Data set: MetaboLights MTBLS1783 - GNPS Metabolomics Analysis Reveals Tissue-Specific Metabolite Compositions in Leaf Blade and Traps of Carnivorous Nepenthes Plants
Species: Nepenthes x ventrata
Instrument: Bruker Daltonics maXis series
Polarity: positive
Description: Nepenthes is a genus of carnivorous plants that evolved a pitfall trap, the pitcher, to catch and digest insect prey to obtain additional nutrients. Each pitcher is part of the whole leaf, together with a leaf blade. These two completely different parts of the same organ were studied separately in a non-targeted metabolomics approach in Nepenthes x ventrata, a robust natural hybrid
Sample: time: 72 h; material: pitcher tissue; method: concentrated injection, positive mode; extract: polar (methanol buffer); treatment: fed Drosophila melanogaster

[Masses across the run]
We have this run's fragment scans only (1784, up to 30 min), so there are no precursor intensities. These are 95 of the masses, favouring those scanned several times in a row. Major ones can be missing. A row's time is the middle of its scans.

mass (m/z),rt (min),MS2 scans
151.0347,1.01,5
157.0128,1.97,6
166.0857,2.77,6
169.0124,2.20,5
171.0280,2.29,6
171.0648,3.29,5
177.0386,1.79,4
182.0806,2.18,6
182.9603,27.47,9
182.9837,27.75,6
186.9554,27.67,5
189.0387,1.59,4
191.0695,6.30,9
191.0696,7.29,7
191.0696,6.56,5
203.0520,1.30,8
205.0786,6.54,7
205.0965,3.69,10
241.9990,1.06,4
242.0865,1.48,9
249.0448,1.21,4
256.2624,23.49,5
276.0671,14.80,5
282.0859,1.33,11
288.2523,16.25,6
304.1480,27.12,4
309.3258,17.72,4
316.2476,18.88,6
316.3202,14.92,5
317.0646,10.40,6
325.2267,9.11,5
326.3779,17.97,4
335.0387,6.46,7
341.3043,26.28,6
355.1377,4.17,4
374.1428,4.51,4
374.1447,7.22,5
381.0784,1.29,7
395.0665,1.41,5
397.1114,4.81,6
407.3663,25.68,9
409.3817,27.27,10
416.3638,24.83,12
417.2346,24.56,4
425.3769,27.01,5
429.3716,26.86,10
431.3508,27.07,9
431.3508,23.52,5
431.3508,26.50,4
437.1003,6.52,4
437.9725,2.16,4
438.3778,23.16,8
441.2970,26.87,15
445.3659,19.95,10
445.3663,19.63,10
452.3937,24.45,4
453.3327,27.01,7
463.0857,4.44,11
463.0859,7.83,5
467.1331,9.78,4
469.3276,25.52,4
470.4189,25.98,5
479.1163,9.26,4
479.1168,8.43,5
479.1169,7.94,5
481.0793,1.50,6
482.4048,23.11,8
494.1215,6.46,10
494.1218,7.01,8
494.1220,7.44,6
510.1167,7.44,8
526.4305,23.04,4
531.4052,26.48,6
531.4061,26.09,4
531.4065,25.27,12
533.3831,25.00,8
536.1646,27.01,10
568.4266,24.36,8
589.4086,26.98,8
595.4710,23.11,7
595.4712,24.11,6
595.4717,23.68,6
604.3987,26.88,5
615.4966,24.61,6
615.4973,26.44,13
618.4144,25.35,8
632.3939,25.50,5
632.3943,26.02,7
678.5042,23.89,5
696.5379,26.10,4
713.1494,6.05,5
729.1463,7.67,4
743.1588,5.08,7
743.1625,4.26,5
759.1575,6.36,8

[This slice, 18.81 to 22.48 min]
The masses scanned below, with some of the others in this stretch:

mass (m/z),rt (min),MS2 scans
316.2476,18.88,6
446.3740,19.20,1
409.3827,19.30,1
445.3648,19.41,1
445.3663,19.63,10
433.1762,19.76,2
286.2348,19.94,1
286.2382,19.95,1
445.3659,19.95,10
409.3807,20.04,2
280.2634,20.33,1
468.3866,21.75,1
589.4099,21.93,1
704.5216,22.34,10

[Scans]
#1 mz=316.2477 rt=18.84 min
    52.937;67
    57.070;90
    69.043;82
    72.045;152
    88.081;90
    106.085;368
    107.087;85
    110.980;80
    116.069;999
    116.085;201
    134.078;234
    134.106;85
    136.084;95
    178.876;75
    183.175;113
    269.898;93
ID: Best ion formula, uncertain: C17H34NO4+. Much of the strong signal is not assigned to this ion.

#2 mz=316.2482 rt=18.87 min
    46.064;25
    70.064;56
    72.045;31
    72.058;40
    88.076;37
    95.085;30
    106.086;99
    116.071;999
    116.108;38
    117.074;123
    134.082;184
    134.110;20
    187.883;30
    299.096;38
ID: Composition C17H34NO4+; not identified further. Likely class: Fatty Acyls.
Assigned peaks:
- 116.071 C5H10NO2+
- 106.086 C4H12NO2+
- 70.064 C4H8N+

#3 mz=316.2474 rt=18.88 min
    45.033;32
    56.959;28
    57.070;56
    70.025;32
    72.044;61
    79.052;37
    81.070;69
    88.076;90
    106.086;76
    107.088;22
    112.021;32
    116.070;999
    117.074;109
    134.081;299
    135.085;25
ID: Composition C17H34NO4+; not identified further. Likely class: Fatty Acyls.
Assigned peaks:
- 134.081 C5H12NO3+
- 116.070 C5H10NO2+
- 106.086 C4H12NO2+
- 88.076 C4H10NO+
- 81.070 C6H9+
- 72.044 C3H6NO+
- 57.070 C4H9+

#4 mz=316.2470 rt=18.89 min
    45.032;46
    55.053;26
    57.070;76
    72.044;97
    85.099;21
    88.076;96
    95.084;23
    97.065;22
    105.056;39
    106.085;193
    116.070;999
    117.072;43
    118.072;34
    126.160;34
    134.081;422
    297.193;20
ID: Composition C17H34NO4+; not identified further. Likely class: Fatty Acyls.
Assigned peaks:
- 134.081 C5H12NO3+
- 116.070 C5H10NO2+
- 88.076 C4H10NO+
- 72.044 C3H6NO+
- 57.070 C4H9+

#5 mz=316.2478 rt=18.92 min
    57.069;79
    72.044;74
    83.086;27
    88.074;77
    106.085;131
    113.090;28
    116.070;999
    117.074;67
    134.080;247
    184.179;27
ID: Composition C17H34NO4+; not identified further. Likely class: Fatty Acyls.
Assigned peaks:
- 134.080 C5H12NO3+
- 116.070 C5H10NO2+
- 106.085 C4H12NO2+
- 72.044 C3H6NO+
- 57.069 C4H9+

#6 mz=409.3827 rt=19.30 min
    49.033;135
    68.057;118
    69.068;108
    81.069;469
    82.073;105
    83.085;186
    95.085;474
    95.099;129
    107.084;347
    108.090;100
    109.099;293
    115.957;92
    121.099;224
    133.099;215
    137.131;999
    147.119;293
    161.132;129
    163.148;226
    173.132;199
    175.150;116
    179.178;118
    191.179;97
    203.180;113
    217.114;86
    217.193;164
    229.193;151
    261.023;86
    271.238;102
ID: Best ion formula, uncertain: C30H49+.

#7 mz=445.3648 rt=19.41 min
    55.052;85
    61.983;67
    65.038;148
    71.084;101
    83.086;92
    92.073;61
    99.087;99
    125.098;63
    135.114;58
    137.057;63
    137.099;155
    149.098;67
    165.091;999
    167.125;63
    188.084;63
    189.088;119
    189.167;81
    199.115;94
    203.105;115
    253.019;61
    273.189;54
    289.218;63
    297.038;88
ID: Best ion formula, uncertain: C29H49O3+. This scan alone may not settle the call.
Assigned peaks:
- 165.091 C10H13O2+
- 83.086 C6H11+
- 65.038 C5H5+

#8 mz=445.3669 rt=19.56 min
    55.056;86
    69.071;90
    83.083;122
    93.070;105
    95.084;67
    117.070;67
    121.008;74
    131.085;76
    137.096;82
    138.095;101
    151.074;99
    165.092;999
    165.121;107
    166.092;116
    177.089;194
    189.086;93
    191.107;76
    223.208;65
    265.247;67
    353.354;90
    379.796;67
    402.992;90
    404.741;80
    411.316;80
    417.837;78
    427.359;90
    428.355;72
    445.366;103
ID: Best ion formula, uncertain: C29H49O3+. Likely class: Prenol lipids.
Assigned peaks:
- 445.366 C29H49O3+ (precursor)
- 165.092 C10H13O2+
- 137.096 C9H13O+
- 131.085 C10H11+
- 117.070 C9H9+
- 93.070 C7H9+
- 69.071 C5H9+

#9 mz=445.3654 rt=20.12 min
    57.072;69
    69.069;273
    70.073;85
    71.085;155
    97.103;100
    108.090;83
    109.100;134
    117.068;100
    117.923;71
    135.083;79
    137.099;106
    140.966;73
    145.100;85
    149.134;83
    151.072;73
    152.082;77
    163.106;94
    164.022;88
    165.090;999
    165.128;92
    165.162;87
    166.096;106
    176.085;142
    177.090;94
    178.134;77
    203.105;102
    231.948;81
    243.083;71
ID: Composition C29H49O3+; not identified further. Likely class: Prenol lipids.
Candidates for C29H48O3 [M+H]+, with the chance of each:
- 0.08 CC(=O)Oc1c(C)c(C)c2c(c1C)CCC(C)(CCCCCCCCCCCC(C)C)O2
- 0.03 CCCCCCCCCCCCCCC1(C)CCc2c(C)c(OC(C)=O)c(C)c(C)c2O1
- 0.89 other
Assigned peaks:
- 177.090 C11H13O2+
- 165.090 C10H13O2+
- 145.100 C11H13+
- 109.100 C8H13+
- 71.085 C5H11+
- 69.069 C5H9+

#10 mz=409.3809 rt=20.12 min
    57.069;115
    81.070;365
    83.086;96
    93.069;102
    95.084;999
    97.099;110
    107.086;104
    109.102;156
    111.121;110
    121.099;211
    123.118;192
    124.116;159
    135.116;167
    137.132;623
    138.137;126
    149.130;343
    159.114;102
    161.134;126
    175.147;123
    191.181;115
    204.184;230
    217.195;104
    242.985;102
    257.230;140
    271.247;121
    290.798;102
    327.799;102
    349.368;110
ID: Best ion formula, uncertain: C30H49+. This scan alone may not settle the call.

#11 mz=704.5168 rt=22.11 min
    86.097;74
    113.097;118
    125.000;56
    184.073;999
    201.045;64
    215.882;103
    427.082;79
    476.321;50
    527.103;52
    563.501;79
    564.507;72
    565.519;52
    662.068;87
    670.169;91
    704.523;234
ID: Best ion formula, uncertain: C38H75NO8P+. This scan alone may not settle the call.
Assigned peaks:
- 704.523 C38H75NO8P+ (precursor)
- 565.519 C36H69O4+
- 563.501 C36H67O4+
- 184.073 C5H15NO4P+
- 125.000 C2H6O4P+

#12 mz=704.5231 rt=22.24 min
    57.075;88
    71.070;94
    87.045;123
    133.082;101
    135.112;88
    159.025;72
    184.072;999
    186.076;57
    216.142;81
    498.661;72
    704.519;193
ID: [M+H]+ of PC 30:1, C38H74NO8P (rule-based lipid annotation). Sum composition; the individual chains are not resolved.
Assigned peaks:
- 704.519 C38H75NO8P+ (precursor)
- 184.072 C5H15NO4P+

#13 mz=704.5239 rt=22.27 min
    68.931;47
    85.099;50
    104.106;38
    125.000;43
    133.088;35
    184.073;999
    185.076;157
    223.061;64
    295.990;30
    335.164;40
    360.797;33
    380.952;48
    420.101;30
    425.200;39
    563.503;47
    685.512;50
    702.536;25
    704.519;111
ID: phosphatidylcholine; PC 30:1; C38H74NO8P; [M+H]+. Sum composition; the individual chains are not resolved.
Assigned peaks:
- 704.519 C38H75NO8P+ (precursor)
- 563.503 C36H67O4+
- 223.061 C11H11O5+
- 184.073 C5H15NO4P+
- 125.000 C2H6O4P+

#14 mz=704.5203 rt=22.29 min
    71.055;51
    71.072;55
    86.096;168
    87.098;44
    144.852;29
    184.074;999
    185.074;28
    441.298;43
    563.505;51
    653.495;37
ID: Composition C38H75NO8P+; not identified further. Likely class: Glycerophospholipids.
Assigned peaks:
- 441.298 C21H46O7P+
- 184.074 C5H15NO4P+
- 86.096 C5H12N+

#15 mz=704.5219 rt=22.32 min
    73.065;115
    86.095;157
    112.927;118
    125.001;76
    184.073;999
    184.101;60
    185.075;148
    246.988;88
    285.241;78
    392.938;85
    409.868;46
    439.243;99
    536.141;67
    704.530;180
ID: PC 30:1, C38H74NO8P, [M+H]+; phosphatidylcholine by its class-specific fragments. Only the total of carbons and double bonds is known.
Assigned peaks:
- 439.243 C20H40O8P+
- 285.241 C17H33O3+
- 184.073 C5H15NO4P+
- 73.065 C4H9O+

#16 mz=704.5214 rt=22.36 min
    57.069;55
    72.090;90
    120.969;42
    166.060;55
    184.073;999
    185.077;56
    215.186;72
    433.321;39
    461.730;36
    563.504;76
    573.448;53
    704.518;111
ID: Composition C38H75NO8P+; not identified further. Likely class: Glycerophospholipids.
Assigned peaks:
- 704.518 C38H75NO8P+ (precursor)
- 573.448 C36H61O5+
- 563.504 C36H67O4+
- 184.073 C5H15NO4P+
- 120.969 C2H2O4P+
- 57.069 C4H9+

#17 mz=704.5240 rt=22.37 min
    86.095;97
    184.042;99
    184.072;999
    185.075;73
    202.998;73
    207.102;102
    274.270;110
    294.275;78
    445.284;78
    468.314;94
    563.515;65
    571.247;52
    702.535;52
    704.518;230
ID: PC 30:1, C38H74NO8P, [M+H]+; phosphatidylcholine by its class-specific fragments. Sum composition; the individual chains are not resolved.
Assigned peaks:
- 704.518 C38H75NO8P+ (precursor)
- 563.515 C33H72O4P+
- 207.102 C12H15O3+
- 184.072 C5H15NO4P+

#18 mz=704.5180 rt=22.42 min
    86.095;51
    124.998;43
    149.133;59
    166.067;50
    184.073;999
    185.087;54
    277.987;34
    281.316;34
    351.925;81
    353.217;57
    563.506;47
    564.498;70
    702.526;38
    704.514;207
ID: phosphatidylcholine; PC 30:1; C38H74NO8P; [M+H]+. Only the total of carbons and double bonds is known.
Assigned peaks:
- 704.514 C38H75NO8P+ (precursor)
- 564.498 C35H66NO4+
- 184.073 C5H15NO4P+
- 149.133 C11H17+
- 86.095 C5H12N+

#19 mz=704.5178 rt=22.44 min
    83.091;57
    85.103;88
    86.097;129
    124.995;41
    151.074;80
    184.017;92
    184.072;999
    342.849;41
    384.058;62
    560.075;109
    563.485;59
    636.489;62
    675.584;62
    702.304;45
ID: Level 3: PC 30:1 | C38H74NO8P | [M+H]+. Only the total of carbons and double bonds is known.
Assigned peaks:
- 151.074 C9H11O2+
- 86.097 C5H12N+

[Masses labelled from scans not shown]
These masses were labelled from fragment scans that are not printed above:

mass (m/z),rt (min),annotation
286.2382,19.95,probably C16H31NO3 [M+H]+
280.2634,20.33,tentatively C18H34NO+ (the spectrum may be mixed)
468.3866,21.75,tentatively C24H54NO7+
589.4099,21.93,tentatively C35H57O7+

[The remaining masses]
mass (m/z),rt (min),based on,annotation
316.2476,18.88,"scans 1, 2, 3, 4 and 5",tentatively C17H34NO4+ (the spectrum may be mixed)
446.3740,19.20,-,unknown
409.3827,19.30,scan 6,tentatively C30H49+
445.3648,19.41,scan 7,tentatively C29H49O3+
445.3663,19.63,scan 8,tentatively C29H49O3+
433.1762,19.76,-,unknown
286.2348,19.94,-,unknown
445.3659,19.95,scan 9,C29H49O3+
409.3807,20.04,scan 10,tentatively C30H49+
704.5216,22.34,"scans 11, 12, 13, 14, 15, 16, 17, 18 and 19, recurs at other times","PC 30:1, C38H74NO8P [M+H]+ (perhaps background, or a peak's tail)"